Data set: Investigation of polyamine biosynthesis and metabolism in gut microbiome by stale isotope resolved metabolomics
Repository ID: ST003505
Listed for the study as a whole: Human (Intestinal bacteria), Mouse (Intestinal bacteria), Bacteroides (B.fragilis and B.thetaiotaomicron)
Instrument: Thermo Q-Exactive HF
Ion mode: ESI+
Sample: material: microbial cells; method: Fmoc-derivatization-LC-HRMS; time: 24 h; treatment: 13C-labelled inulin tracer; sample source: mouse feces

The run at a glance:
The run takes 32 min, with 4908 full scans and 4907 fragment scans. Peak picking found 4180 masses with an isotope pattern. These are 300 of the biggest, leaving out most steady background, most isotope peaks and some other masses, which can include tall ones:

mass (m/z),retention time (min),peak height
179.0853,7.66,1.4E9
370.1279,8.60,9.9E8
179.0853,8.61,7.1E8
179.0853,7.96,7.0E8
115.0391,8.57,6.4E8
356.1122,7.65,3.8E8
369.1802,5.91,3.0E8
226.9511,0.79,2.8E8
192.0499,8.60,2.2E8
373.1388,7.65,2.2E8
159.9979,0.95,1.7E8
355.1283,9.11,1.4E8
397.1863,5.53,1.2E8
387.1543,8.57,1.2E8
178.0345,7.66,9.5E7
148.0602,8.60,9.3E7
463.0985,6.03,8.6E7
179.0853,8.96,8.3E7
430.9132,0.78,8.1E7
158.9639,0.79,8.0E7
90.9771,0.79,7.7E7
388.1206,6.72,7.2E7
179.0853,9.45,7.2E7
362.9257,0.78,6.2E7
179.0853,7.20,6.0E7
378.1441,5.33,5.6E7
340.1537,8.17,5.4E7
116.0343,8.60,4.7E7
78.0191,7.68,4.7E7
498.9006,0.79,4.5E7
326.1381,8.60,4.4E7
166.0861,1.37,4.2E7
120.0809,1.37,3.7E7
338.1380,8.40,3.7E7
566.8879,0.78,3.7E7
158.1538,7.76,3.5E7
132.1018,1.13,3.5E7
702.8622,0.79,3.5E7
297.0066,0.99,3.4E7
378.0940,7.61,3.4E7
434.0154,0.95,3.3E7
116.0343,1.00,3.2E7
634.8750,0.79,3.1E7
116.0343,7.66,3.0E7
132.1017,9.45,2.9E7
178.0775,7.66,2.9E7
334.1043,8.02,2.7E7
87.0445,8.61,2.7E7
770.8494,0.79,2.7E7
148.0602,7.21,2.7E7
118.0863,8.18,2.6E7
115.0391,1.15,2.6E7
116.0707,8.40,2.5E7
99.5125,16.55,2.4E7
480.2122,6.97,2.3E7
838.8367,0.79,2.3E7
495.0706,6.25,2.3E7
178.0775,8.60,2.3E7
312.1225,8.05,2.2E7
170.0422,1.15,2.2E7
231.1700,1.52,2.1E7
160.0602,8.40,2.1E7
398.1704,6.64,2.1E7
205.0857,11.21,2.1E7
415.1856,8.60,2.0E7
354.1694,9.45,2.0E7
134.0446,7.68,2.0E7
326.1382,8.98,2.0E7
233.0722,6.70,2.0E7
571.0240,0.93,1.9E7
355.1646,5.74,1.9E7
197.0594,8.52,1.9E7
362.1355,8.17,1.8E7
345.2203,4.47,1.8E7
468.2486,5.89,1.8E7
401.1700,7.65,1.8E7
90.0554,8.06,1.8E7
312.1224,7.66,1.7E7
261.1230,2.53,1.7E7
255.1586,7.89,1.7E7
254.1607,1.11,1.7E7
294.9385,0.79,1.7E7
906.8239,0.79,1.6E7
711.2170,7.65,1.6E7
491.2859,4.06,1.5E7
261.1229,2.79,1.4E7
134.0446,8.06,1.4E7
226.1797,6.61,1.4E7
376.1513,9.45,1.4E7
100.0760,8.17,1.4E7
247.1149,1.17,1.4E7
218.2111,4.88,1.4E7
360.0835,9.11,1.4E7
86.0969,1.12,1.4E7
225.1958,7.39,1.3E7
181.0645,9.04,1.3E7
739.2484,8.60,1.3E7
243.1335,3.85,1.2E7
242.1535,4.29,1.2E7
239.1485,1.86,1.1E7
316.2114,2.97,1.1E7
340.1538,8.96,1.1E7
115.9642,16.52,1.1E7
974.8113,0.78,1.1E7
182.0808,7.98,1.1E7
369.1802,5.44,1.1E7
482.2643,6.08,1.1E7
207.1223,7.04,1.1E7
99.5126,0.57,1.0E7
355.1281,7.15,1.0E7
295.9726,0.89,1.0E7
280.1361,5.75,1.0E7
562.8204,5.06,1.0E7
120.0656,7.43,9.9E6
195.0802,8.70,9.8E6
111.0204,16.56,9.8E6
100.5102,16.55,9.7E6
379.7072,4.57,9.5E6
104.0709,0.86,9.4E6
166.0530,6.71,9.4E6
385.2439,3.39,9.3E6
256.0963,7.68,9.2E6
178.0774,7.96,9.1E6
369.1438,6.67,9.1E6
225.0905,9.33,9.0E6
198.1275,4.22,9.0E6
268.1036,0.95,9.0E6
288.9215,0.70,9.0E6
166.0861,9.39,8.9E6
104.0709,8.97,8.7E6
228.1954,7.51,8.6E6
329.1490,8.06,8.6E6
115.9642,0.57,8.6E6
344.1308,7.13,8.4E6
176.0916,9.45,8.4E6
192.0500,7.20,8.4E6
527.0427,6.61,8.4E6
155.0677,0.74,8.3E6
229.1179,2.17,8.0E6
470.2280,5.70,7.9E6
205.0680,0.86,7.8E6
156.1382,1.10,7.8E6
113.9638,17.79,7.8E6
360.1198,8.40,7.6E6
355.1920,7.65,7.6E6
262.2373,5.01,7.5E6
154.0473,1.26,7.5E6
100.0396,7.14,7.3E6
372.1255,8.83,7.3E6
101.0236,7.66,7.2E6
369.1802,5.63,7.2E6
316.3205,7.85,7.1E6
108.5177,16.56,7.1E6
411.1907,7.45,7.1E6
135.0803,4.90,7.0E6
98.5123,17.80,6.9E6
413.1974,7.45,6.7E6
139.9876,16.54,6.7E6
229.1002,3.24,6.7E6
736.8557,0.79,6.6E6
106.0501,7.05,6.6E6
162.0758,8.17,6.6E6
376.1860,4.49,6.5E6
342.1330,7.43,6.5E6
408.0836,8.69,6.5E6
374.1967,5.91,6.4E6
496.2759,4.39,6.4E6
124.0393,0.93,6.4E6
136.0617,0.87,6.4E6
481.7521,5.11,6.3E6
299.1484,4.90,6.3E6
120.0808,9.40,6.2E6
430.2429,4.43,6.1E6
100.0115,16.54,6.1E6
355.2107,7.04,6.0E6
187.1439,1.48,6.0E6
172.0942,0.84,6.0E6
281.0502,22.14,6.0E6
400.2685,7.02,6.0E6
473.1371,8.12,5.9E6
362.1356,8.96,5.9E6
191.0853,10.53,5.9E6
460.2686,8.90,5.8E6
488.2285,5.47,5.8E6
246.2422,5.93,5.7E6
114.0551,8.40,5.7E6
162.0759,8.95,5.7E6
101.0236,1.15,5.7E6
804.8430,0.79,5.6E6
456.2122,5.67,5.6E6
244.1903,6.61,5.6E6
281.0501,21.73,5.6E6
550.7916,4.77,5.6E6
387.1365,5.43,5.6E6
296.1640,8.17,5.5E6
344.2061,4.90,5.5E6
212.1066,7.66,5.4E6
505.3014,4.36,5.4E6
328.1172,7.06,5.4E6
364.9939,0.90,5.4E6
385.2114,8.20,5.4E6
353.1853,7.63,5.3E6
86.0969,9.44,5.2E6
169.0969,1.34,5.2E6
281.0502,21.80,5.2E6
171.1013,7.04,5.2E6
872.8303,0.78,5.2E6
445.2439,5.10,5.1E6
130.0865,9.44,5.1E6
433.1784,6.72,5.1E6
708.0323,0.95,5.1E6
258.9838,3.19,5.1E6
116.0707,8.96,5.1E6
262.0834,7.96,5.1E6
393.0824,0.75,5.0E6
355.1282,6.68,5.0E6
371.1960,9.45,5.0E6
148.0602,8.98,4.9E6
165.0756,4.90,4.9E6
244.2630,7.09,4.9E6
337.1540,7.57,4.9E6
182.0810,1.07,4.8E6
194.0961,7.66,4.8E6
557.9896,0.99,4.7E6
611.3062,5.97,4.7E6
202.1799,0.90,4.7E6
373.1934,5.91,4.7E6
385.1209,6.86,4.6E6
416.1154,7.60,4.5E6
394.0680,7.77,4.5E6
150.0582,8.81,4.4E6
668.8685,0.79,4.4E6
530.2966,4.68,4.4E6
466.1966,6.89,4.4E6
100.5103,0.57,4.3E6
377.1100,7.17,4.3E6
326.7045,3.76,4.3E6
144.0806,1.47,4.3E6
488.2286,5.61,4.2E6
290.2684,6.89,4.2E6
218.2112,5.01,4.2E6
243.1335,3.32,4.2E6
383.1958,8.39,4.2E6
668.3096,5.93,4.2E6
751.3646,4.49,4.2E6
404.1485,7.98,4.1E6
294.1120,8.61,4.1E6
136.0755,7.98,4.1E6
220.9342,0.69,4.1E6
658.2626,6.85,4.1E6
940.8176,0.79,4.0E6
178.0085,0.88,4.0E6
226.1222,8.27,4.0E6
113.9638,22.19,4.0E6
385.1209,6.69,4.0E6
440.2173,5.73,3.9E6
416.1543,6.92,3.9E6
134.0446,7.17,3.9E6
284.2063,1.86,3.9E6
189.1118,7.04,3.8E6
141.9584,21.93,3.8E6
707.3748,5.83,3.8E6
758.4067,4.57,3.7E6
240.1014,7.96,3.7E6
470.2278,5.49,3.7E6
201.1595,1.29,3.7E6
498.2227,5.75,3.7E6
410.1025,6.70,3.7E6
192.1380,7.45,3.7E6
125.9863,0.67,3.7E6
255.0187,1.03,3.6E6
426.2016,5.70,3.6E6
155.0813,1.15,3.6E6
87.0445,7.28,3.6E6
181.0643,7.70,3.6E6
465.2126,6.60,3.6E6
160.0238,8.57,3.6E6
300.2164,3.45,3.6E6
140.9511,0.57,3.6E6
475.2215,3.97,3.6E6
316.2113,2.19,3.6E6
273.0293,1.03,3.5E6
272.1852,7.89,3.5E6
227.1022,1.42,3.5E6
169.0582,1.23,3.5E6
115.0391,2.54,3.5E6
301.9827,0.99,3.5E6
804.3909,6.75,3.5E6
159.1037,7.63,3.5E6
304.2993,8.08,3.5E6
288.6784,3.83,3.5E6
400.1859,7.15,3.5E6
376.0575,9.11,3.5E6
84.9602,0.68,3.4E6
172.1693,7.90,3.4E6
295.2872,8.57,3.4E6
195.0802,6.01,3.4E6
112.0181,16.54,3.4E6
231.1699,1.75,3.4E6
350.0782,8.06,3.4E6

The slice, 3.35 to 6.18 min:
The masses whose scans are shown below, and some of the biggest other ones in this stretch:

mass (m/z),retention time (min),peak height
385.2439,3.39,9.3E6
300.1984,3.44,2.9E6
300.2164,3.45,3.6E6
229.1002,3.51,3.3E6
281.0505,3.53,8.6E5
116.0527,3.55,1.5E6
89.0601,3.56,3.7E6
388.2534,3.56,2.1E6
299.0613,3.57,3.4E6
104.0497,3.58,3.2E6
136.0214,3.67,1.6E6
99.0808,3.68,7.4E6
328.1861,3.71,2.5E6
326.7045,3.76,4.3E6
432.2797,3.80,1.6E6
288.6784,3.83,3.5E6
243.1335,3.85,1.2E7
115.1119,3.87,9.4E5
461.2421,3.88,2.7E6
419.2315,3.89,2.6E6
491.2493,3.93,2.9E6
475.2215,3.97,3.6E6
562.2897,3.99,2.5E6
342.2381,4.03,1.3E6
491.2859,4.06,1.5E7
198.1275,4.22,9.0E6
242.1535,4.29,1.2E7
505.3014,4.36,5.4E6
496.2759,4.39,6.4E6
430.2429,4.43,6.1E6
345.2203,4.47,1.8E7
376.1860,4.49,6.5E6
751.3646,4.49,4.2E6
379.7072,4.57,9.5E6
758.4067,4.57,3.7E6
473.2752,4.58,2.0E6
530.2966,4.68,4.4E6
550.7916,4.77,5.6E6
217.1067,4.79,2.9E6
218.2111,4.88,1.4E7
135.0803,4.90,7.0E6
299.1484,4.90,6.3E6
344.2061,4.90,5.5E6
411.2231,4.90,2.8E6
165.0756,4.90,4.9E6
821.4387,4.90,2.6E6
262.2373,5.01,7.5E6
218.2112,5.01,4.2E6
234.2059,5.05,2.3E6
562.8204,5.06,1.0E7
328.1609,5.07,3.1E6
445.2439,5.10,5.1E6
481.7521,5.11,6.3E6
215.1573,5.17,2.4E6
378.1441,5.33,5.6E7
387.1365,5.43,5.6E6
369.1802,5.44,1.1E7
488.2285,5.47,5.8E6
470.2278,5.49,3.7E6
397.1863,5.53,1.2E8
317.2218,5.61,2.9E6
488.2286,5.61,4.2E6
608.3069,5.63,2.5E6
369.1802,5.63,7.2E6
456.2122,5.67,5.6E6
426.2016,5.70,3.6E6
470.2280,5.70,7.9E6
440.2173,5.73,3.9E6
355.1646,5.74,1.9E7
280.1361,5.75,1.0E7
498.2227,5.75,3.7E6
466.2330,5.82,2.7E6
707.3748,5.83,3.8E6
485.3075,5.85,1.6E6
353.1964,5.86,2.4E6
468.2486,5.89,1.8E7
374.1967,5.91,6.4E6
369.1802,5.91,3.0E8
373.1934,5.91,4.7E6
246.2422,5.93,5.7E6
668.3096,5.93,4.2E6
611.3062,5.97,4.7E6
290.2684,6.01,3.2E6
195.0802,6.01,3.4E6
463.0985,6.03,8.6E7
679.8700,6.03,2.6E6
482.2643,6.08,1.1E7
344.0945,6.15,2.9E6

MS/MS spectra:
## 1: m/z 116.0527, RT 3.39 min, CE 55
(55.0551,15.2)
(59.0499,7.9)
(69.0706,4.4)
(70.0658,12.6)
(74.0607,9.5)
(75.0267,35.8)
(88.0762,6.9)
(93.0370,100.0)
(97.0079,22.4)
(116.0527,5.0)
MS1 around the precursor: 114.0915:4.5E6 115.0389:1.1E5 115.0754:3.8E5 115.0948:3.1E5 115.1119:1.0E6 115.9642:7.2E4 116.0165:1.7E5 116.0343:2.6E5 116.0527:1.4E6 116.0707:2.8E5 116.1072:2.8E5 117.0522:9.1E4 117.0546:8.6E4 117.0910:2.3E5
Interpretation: Ion formula probably C5H10NS+. Some main peaks are unassigned, so the spectrum may be mixed.

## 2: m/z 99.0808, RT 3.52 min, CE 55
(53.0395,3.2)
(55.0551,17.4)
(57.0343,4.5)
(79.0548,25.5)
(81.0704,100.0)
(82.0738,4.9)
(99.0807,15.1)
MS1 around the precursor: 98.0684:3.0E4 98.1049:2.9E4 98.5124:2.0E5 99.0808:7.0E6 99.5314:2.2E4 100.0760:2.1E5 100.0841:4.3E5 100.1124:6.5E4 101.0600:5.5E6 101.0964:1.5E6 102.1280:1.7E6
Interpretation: C6H11O+; most likely C6H10O as [M+H]+. No structure assigned. (p = 0.79).
Ranked candidates for C6H10O [M+H]+: Cyclohexanone, O=C1CCCCC1: 25% | 3-methylcyclopentanone, CC1CCC(=O)C1: 8% | 4-hexen-3-one, CC=CC(=O)CC: 7% | none of these: 60%
Fragment ions: 55.0551 C4H7+ loss of C2H4O | 57.0343 C3H5O+ loss of C3H6 | 81.0704 C6H9+ loss of H2O | 99.0807 C6H11O+ (precursor)

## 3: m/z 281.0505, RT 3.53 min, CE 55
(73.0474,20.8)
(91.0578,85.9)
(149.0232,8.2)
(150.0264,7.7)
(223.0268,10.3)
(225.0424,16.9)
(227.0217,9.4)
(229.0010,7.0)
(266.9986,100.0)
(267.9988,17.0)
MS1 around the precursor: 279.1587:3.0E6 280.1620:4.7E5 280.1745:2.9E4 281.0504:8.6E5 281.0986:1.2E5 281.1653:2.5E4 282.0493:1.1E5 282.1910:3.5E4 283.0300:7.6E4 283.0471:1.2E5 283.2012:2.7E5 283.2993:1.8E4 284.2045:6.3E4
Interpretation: Reads as siloxane background ion. (p = 0.95)

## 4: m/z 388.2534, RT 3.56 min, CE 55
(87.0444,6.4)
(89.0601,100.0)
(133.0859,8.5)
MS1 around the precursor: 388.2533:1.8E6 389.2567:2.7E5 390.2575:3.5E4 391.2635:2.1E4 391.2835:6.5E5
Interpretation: Likely Octaethylene glycol, OCCOCCOCCOCCOCCOCCOCCOCCO (C16H34O9, [M+NH4]+). (p = 0.89). Likely class: Organooxygen compounds.
Ranked candidates for C16H34O9 [M+NH4]+: Octaethylene glycol, OCCOCCOCCOCCOCCOCCOCCOCCO: 89% | none of these: 11%
Fragment ions: 87.0444 C4H7O2+ | 89.0601 C4H9O2+ | 133.0859 C6H13O3+

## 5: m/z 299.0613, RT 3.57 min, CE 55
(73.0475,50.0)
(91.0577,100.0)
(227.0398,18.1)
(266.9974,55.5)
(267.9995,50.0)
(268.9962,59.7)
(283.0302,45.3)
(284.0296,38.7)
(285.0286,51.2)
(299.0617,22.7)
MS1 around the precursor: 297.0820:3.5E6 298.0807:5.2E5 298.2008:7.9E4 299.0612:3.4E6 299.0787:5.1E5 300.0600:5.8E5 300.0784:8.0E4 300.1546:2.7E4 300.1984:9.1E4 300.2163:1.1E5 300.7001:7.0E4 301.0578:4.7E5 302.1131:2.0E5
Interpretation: Unknown.

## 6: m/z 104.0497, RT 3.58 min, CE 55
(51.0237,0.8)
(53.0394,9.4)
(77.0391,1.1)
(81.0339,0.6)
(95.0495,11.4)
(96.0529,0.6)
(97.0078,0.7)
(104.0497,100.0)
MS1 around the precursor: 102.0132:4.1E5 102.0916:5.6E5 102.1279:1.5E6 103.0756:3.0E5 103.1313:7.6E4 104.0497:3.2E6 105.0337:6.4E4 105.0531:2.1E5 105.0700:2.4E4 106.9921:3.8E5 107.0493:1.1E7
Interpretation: The ion is C7H6N+.

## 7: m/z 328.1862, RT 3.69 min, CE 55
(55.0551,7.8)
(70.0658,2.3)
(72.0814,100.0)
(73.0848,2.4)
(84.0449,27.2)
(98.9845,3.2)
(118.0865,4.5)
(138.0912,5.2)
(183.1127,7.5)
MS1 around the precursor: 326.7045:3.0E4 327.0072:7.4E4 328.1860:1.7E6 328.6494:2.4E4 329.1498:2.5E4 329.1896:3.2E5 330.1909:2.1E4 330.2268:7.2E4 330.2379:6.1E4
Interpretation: C15H26N3O5+; most likely C15H25N3O5 as [M+H]+. No structure assigned. (p = 0.90).
Ranked candidates: CC(C)C(NC(=O)C(NC(=O)C1CCC(=O)N1)C(C)C)C(=O)O as [M+H]+ (in silico): 19% | Glu-Val-Val, CC(C)C(NC(=O)C(NC(=O)C(N)CCC(=O)O)C(C)C)C(=O)O as [M+H-H2O]+: 11% | none of these: 70%
Fragment ions: 55.0551 C4H7+ | 72.0814 C4H10N+ | 84.0449 C4H6NO+ | 118.0865 C5H12NO2+ | 138.0912 C8H12NO+ | 183.1127 C9H15N2O2+

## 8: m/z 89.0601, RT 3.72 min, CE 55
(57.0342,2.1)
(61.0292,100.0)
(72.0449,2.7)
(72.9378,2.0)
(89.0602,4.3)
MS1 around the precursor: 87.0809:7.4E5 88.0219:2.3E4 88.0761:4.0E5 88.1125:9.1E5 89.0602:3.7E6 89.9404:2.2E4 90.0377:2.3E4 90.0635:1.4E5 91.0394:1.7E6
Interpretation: C4H9O2+; most likely C4H8O2 as [M+H]+. No structure assigned. (p = 0.76).
Ranked candidates for C4H8O2 [M+H]+: Ethyl acetate, CCOC(C)=O: 41% | 2-methoxy-3-methyloxirane, COC1OC1C: 5% | 2-methyloxetan-2-ol, CC1(O)CCO1: 4% | none of these: 50%
Fragment ions: 61.0292 C2H5O2+ loss of C2H4 | 89.0602 C4H9O2+ (precursor)

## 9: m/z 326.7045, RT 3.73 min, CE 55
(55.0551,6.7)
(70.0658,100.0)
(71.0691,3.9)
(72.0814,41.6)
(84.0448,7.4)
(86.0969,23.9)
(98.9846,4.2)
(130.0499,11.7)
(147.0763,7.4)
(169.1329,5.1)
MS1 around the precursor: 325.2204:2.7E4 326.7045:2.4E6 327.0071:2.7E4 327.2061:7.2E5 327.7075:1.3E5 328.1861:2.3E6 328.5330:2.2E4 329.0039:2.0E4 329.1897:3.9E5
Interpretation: Reads as multiply charged ion. Another ion of the same compound would help confirm this. (p = 0.90)

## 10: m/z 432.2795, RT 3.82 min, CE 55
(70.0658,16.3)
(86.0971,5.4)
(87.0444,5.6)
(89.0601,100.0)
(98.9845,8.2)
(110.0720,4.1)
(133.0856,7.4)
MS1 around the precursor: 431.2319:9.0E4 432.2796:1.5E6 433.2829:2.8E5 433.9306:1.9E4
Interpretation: Likely Nonaethylene glycol, OCCOCCOCCOCCOCCOCCOCCOCCOCCO (C18H38O10, [M+NH4]+). (p = 0.86). Likely class: Organooxygen compounds.
Ranked candidates for C18H38O10 [M+NH4]+: Nonaethylene glycol, OCCOCCOCCOCCOCCOCCOCCOCCOCCO: 86% | none of these: 14%
Fragment ions: 87.0444 C4H7O2+ | 89.0601 C4H9O2+ | 133.0856 C6H13O3+

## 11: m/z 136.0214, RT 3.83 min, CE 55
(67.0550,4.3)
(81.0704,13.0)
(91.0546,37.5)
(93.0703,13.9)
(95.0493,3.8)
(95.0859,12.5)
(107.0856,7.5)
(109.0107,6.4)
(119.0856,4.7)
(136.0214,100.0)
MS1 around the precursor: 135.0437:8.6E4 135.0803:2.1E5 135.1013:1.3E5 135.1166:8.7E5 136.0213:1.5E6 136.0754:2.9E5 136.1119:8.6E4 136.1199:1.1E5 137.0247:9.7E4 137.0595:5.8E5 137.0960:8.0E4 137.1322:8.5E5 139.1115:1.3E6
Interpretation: Ion formula probably C7H6NS+.

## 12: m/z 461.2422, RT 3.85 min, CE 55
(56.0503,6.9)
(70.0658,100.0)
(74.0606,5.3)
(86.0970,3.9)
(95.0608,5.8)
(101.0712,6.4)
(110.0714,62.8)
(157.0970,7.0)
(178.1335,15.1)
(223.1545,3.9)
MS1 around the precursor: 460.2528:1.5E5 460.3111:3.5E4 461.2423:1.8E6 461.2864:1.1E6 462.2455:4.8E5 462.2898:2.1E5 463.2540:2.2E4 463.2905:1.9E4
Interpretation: Ion formula probably C20H37N4O6S+. This spectrum alone may not be enough to confirm it. (p = 0.84).
Fragment ions: 56.0503 C3H6N+ | 70.0658 C4H8N+ | 74.0606 C3H8NO+ | 95.0608 C5H7N2+ | 101.0712 C4H9N2O+ | 110.0714 C5H8N3+ | 157.0970 C7H13N2O2+ | 178.1335 C10H16N3+

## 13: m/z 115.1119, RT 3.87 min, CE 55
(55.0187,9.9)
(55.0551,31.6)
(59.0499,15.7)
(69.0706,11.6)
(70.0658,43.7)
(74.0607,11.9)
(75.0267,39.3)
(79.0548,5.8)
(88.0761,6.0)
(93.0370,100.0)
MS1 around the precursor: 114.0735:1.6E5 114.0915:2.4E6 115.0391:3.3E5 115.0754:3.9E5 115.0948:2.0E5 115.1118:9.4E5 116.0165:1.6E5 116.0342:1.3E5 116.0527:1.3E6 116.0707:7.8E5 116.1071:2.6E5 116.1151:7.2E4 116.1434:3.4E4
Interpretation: No confident match or formula. The spectrum may be mixed.

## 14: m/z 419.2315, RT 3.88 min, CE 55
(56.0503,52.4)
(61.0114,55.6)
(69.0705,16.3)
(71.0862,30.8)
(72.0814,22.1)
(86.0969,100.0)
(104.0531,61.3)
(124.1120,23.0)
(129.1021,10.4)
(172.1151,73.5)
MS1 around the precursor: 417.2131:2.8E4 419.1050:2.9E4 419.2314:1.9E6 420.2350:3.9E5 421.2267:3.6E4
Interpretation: C18H35N4O5S+; most likely C18H34N4O5S as [M+H]+. No structure assigned. (p = 0.98). Likely class: Polypeptides.
Fragment ions: 56.0503 C3H6N+ | 61.0114 C2H5S+ | 69.0705 C5H9+ | 71.0862 C5H11+ | 72.0814 C4H10N+ | 86.0969 C5H12N+ | 104.0531 C4H10NS+ | 124.1120 C8H14N+ | 129.1021 C6H13N2O+ | 172.1151 C9H18NS+

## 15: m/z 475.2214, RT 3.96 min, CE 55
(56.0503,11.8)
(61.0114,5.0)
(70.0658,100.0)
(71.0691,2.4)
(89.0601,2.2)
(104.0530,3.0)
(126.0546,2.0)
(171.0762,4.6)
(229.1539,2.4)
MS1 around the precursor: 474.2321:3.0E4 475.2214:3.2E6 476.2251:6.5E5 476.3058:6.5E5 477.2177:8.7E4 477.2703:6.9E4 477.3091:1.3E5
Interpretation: The ion is C20H35N4O7S+. (p = 0.99).
Fragment ions: 56.0503 C3H6N+ | 61.0114 C2H5S+ | 70.0658 C4H8N+ | 171.0762 C7H11N2O3+

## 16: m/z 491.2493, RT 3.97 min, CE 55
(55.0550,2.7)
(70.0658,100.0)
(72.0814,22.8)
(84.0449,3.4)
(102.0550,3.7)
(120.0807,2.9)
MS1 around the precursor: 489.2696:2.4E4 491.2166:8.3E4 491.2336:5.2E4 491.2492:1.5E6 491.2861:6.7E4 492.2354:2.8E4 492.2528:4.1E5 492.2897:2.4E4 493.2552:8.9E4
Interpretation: The ion is C24H35N4O7+. (p = 1.00). Likely class: Carboxylic acids and derivatives.
Fragment ions: 70.0658 C4H8N+ | 72.0814 C4H10N+

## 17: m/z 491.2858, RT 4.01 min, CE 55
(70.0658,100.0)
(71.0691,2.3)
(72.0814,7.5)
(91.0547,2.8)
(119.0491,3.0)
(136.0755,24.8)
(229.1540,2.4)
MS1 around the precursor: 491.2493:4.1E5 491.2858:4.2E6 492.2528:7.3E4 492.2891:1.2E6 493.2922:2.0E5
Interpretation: The ion is C25H39N4O6+. (p = 1.00).
Fragment ions: 70.0658 C4H8N+ | 72.0814 C4H10N+ | 136.0755 C8H10NO+

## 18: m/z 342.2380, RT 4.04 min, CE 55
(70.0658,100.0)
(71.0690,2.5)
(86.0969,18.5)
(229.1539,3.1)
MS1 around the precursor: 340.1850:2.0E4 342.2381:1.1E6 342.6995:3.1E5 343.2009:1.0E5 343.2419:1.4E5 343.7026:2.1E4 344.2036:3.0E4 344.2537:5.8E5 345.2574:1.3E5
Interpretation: Tentatively diprotin A, CCC(C)C(N)C(=O)N1CCCC1C(=O)NC(C(=O)O)C(C)CC or a related isomer (C17H31N3O4, [M+H]+). (p = 0.60). Likely class: Carboxylic acids and derivatives.
Fragment ions: 70.0658 C4H8N+ | 86.0969 C5H12N+

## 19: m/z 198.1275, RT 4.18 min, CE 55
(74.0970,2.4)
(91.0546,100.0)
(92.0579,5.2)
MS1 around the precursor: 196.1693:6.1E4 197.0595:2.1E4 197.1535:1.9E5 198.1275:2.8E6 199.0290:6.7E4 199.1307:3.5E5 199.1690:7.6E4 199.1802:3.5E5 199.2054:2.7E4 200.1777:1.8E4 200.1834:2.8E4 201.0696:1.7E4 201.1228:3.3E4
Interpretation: The ion is C14H16N+. (p = 1.00). Likely class: Benzene and substituted derivatives.
Fragment ions: 91.0546 C7H7+

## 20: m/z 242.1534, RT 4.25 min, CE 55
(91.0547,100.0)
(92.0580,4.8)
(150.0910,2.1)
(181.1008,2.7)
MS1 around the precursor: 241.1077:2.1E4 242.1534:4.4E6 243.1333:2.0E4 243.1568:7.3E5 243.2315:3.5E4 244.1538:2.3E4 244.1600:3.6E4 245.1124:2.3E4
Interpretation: The ion is C16H20NO+. (p = 1.00). Likely class: Benzene and substituted derivatives.
Fragment ions: 91.0547 C7H7+

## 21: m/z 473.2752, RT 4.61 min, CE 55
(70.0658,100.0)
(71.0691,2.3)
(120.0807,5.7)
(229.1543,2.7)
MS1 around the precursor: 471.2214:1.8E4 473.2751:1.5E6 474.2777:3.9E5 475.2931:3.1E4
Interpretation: The ion is C25H37N4O5+. (p = 0.94). Likely class: Polypeptides.
Fragment ions: 70.0658 C4H8N+ | 120.0807 C8H10N+

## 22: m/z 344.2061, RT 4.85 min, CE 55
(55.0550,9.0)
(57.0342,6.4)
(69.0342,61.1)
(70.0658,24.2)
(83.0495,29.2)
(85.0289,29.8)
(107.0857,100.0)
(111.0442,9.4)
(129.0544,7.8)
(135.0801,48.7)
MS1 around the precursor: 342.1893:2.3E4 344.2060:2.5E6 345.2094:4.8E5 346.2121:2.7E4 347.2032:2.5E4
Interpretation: The ion is C17H30NO6+. (p = 0.96).
Fragment ions: 55.0550 C4H7+ | 57.0342 C3H5O+ | 69.0342 C4H5O+ | 83.0495 C5H7O+ | 85.0289 C4H5O2+ | 107.0857 C8H11+ | 111.0442 C6H7O2+ | 129.0544 C6H9O3+ | 135.0801 C9H11O+

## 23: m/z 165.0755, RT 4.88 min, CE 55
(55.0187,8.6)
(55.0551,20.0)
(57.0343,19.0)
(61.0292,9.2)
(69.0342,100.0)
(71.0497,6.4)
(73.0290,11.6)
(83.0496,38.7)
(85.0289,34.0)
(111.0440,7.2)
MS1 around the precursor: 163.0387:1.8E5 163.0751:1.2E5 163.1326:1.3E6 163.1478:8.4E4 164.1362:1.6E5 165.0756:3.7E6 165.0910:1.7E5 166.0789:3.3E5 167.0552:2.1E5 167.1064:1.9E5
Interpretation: The ion is C6H13O5+. (p = 1.00). Likely class: Organooxygen compounds.
Fragment ions: 55.0187 C3H3O+ | 55.0551 C4H7+ | 57.0343 C3H5O+ | 61.0292 C2H5O2+ | 69.0342 C4H5O+ | 71.0497 C4H7O+ loss of C2H6O4 | 73.0290 C3H5O2+ loss of C3H8O3 | 83.0496 C5H7O+ | 85.0289 C4H5O2+ | 111.0440 C6H7O2+ loss of 3 H2O

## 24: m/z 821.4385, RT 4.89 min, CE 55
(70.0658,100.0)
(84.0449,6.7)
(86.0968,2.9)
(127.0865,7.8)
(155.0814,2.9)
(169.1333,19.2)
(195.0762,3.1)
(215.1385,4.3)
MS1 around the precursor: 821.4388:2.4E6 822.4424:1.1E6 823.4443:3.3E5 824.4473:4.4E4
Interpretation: The ion is C38H61N8O12+. (p = 0.97). Likely class: Polypeptides.
Fragment ions: 70.0658 C4H8N+ | 84.0449 C4H6NO+ | 127.0865 C6H11N2O+ | 169.1333 C9H17N2O+ | 215.1385 C10H19N2O3+

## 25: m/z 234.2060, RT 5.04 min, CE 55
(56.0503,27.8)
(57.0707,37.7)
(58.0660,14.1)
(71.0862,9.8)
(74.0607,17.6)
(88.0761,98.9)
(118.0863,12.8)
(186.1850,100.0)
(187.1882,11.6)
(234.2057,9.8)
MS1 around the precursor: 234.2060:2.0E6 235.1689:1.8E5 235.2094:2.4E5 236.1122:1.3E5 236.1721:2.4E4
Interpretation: Tentatively N,N-bis(2-hydroxyethyl)octan-1-amine oxide, CCCCCCCC[N+]([O-])(CCO)CCO (C12H27NO3, [M+H]+). (p = 0.52). Likely class: Organonitrogen compounds.
Ranked candidates for C12H27NO3 [M+H]+: N,N-bis(2-hydroxyethyl)octan-1-amine oxide, CCCCCCCC[N+]([O-])(CCO)CCO: 52% | CCCCC(CC)C[N+]([O-])(CCO)CCO (in silico): 3% | none of these: 45%
Fragment ions: 56.0503 C3H6N+ | 57.0707 C4H9+ | 58.0660 C3H8N+ | 71.0862 C5H11+ | 74.0607 C3H8NO+ | 88.0761 C4H10NO+ | 118.0863 C5H12NO2+ | 186.1850 C11H24NO+ loss of CH4O2 | 234.2057 C12H28NO3+ (precursor)

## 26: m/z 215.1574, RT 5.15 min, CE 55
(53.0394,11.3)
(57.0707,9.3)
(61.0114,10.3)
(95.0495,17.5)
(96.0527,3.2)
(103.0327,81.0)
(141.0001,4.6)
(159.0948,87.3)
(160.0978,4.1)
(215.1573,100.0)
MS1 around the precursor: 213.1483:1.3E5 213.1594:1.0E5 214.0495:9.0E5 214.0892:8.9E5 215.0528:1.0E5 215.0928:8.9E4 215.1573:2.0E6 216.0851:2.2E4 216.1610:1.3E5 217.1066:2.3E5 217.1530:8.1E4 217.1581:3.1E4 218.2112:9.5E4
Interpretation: C11H23N2S+; most likely C11H22N2S as [M+H]+. No structure assigned. (p = 0.95).
Ranked candidates for C11H22N2S [M+H]+: CCCCN(CCCC)C1=NCCS1 (in silico): 5% | 1,3-dibutylimidazolidine-2-thione, CCCCN1CCN(CCCC)C1=S: 5% | none of these: 90%
Fragment ions: 53.0394 C4H5+ | 57.0707 C4H9+ | 61.0114 C2H5S+ | 103.0327 C3H7N2S+ | 159.0948 C7H15N2S+ loss of C4H8 | 215.1573 C11H23N2S+ (precursor)

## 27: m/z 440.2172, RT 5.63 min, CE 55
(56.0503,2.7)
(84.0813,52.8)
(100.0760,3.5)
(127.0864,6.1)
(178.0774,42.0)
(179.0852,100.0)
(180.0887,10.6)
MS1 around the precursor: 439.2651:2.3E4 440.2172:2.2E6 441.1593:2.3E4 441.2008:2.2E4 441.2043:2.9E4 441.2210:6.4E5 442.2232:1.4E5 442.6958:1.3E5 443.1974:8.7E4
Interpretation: C24H30N3O5+; most likely C24H29N3O5 as [M+H]+. No structure assigned. (p = 0.87).
Fragment ions: 84.0813 C5H10N+ | 127.0864 C6H11N2O+ | 178.0774 C14H10+• | 179.0852 C14H11+

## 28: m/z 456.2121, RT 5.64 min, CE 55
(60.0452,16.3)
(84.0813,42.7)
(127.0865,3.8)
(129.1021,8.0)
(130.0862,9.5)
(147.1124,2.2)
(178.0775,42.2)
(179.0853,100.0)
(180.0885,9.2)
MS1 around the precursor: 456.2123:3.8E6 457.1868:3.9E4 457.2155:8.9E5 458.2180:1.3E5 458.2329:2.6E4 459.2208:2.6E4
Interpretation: The ion is C24H30N3O6+. (p = 0.94).
Fragment ions: 60.0452 C2H6NO+ | 84.0813 C5H10N+ | 129.1021 C6H13N2O+ | 130.0862 C6H12NO2+ | 178.0775 C14H10+• | 179.0853 C14H11+

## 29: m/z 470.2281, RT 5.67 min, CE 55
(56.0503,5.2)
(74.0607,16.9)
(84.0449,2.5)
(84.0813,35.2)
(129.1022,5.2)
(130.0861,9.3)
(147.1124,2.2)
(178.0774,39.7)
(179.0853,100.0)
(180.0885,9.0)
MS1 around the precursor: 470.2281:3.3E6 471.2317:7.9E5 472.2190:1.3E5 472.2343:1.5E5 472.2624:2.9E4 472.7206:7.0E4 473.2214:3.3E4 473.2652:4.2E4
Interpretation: The ion is C25H32N3O6+. (p = 0.96). Likely class: Fluorenes.
Fragment ions: 56.0503 C3H6N+ | 74.0607 C3H8NO+ | 84.0813 C5H10N+ | 129.1022 C6H13N2O+ | 130.0861 C6H12NO2+ | 178.0774 C14H10+• | 179.0853 C14H11+

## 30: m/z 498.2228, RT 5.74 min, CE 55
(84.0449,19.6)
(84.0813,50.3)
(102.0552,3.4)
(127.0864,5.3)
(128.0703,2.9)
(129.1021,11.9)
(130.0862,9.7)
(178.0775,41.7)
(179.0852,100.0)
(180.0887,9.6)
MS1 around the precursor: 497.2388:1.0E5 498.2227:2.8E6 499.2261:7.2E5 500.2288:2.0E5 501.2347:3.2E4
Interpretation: The ion is C26H32N3O7+. (p = 0.97).
Fragment ions: 84.0449 C4H6NO+ | 84.0813 C5H10N+ | 127.0864 C6H11N2O+ | 129.1021 C6H13N2O+ | 130.0862 C6H12NO2+ | 178.0775 C14H10+• | 179.0852 C14H11+

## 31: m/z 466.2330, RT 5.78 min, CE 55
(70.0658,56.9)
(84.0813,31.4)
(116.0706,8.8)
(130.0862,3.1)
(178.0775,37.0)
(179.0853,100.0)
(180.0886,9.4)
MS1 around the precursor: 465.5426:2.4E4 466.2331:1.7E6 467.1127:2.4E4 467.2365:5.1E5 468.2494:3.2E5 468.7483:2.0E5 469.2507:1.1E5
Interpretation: The ion is C26H32N3O5+. (p = 0.97). Likely class: Fluorenes.
Fragment ions: 70.0658 C4H8N+ | 84.0813 C5H10N+ | 116.0706 C5H10NO2+ | 178.0775 C14H10+• | 179.0853 C14H11+

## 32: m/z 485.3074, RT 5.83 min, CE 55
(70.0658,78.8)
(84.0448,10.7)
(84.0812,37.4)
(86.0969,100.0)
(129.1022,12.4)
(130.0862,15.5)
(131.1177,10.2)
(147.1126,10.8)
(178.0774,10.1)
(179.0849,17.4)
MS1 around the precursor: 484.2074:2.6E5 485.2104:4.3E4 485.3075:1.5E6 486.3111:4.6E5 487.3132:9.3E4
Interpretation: The ion is C22H41N6O6+. (p = 1.00). Likely class: Polypeptides.
Fragment ions: 70.0658 C4H8N+ | 84.0448 C4H6NO+ | 84.0812 C5H10N+ | 86.0969 C5H12N+ | 129.1022 C6H13N2O+ | 130.0862 C6H12NO2+ | 131.1177 C6H15N2O+ | 147.1126 C6H15N2O2+ | 178.0774 C14H10+• | 179.0849 C14H11+

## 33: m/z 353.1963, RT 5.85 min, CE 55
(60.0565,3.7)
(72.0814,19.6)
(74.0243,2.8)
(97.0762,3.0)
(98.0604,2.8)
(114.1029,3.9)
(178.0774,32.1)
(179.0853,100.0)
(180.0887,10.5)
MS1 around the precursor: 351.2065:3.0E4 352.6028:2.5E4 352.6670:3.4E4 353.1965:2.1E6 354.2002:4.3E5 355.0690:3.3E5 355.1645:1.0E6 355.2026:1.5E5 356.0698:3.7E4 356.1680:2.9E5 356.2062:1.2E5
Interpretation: C20H25N4O2+; most likely C20H24N4O2 as [M+H]+. No structure assigned. (p = 0.91).
Ranked candidates for C20H24N4O2 [M+H]+: N=C(N)NCCCCNC(=O)OCC1c2ccccc2-c2ccccc21 (in silico): 22% | none of these: 78%
Fragment ions: 72.0814 C4H10N+ | 178.0774 C14H10+• | 179.0853 C14H11+

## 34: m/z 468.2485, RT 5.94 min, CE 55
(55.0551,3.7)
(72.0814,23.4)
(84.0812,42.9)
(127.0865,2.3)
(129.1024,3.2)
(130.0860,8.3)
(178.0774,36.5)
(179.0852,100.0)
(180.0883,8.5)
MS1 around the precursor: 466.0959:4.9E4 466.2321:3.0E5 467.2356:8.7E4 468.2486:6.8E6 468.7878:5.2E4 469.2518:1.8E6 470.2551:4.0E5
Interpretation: The ion is C26H34N3O5+. (p = 0.96).
Fragment ions: 72.0814 C4H10N+ | 84.0812 C5H10N+ | 130.0860 C6H12NO2+ | 178.0774 C14H10+• | 179.0852 C14H11+

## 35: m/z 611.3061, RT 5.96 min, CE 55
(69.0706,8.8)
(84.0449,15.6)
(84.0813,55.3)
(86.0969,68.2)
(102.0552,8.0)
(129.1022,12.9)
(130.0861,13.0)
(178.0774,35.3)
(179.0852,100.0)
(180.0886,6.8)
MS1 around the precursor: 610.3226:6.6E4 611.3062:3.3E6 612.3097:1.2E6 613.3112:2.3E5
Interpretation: The ion is C32H43N4O8+. (p = 0.92). Likely class: Polypeptides.
Fragment ions: 69.0706 C5H9+ | 84.0449 C4H6NO+ | 84.0813 C5H10N+ | 86.0969 C5H12N+ | 102.0552 C4H8NO2+ | 129.1022 C6H13N2O+ | 130.0861 C6H12NO2+ | 178.0774 C14H10+• | 179.0852 C14H11+

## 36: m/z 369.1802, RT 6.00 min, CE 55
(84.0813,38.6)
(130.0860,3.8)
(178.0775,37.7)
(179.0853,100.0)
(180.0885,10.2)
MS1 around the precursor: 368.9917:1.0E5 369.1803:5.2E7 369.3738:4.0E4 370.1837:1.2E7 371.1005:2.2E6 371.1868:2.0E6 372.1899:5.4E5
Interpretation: C21H25N2O4+; most likely C21H24N2O4 as [M+H]+. No structure assigned. (p = 0.72). Likely class: Fluorenes.
Fragment ions: 84.0813 C5H10N+ | 178.0775 C14H10+• | 179.0853 C14H11+

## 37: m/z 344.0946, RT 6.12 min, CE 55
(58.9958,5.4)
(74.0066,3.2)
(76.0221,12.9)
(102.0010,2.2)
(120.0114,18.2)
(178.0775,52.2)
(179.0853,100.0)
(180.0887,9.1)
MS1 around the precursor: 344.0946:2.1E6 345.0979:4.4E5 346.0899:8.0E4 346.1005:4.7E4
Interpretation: C18H18NO4S+; most likely C18H17NO4S as [M+H]+. No structure assigned. (p = 0.99). Likely class: Fluorenes.
Ranked candidates for C18H17NO4S [M+H]+: Fmoc-cysteine, O=C(NC(CS)C(=O)O)OCC1c2ccccc2-c2ccccc21: 40% | NC(CSC(=O)OCC1c2ccccc2-c2ccccc21)C(=O)O: 26% | none of these: 34%
Fragment ions: 58.9958 C2H3S+ | 76.0221 C2H6NS+ | 120.0114 C3H6NO2S+ | 178.0775 C14H10+• | 179.0853 C14H11+

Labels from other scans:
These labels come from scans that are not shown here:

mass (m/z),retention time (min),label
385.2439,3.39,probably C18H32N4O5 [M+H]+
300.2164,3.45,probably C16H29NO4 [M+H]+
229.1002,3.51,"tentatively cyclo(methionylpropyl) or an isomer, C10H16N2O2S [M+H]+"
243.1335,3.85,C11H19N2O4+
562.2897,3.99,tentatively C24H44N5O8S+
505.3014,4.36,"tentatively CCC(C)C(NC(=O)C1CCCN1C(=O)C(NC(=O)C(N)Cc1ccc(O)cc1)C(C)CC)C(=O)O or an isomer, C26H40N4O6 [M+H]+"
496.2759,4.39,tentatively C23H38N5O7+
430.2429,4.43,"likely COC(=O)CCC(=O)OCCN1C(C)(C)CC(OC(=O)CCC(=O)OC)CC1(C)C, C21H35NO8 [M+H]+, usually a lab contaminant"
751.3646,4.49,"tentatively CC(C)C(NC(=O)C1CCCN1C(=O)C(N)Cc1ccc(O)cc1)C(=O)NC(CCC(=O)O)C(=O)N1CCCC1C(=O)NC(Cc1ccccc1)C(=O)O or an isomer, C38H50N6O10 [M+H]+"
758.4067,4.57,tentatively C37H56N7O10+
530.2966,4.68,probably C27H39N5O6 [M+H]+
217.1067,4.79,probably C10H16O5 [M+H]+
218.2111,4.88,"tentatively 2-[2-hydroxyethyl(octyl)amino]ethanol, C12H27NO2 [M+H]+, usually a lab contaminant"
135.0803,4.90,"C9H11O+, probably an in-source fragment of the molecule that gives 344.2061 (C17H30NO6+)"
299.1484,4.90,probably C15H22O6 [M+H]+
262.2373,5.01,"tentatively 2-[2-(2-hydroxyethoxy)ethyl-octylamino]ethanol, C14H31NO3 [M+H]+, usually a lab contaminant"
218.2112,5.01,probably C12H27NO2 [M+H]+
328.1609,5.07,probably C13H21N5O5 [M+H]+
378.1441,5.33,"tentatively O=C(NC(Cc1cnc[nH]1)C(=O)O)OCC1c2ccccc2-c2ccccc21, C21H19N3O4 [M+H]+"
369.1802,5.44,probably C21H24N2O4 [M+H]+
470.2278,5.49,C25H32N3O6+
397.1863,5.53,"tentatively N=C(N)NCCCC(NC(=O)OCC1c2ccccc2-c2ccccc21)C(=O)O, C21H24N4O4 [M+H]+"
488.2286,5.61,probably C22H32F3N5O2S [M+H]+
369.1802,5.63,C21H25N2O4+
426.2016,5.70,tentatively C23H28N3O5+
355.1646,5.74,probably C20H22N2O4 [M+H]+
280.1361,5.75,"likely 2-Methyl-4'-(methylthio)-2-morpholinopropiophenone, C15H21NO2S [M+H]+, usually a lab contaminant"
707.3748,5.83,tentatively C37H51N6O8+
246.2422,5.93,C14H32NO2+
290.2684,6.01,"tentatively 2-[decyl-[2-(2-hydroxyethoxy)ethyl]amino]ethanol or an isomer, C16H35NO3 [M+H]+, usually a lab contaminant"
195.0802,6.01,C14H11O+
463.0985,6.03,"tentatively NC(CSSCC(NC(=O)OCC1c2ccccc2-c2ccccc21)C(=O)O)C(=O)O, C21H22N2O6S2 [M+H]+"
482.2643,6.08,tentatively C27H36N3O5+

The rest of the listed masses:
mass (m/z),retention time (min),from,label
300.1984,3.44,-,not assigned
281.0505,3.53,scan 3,probably a siloxane background ion
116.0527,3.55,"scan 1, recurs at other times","tentatively C5H10NS+ (the spectrum may be mixed) (perhaps background, or a peak's tail)"
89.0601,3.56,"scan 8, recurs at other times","probably C4H8O2 [M+H]+ (perhaps background, or a peak's tail)"
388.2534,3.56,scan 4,"likely Octaethylene glycol, C16H34O9 [M+NH4]+, usually a lab contaminant"
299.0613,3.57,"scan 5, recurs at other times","not assigned (perhaps background, or a peak's tail)"
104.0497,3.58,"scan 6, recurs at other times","probably C7H6N+ (perhaps background, or a peak's tail)"
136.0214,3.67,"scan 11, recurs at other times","tentatively C7H6NS+ (perhaps background, or a peak's tail)"
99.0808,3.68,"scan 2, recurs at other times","probably C6H10O [M+H]+ (perhaps background, or a peak's tail)"
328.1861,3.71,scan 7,probably C15H25N3O5 [M+H]+
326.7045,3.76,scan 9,probably a multiply charged ion
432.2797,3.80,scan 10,"likely Nonaethylene glycol, C18H38O10 [M+NH4]+, usually a lab contaminant"
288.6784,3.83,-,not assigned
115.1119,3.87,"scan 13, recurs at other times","not assigned (perhaps background, or a peak's tail)"
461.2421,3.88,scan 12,tentatively C20H37N4O6S+
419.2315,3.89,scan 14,probably C18H34N4O5S [M+H]+
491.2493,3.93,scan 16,C24H35N4O7+
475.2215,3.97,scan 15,C20H35N4O7S+
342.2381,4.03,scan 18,"tentatively diprotin A or an isomer, C17H31N3O4 [M+H]+"
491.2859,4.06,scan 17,C25H39N4O6+
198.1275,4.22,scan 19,C14H16N+
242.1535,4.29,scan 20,C16H20NO+
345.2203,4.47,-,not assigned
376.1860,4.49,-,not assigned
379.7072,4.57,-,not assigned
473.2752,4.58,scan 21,C25H37N4O5+
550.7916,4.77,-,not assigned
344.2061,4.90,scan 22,C17H30NO6+
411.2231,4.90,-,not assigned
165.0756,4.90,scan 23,C6H13O5+
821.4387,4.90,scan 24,C38H61N8O12+
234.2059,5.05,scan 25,"tentatively N,N-bis(2-hydroxyethyl)octan-1-amine oxide, C12H27NO3 [M+H]+, usually a lab contaminant"
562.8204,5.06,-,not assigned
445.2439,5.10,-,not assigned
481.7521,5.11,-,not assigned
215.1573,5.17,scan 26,probably C11H22N2S [M+H]+
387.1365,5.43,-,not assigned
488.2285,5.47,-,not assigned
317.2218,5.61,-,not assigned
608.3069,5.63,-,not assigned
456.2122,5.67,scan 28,C24H30N3O6+
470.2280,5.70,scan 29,C25H32N3O6+
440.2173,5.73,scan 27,probably C24H29N3O5 [M+H]+
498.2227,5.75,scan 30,C26H32N3O7+
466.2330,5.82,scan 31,C26H32N3O5+
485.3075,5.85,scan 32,C22H41N6O6+
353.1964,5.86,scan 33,probably C20H24N4O2 [M+H]+
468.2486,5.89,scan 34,C26H34N3O5+
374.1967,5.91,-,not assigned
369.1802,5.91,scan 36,probably C21H24N2O4 [M+H]+
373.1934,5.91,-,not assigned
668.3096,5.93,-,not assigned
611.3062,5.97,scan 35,C32H43N4O8+
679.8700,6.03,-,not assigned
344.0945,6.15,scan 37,probably C18H17NO4S [M+H]+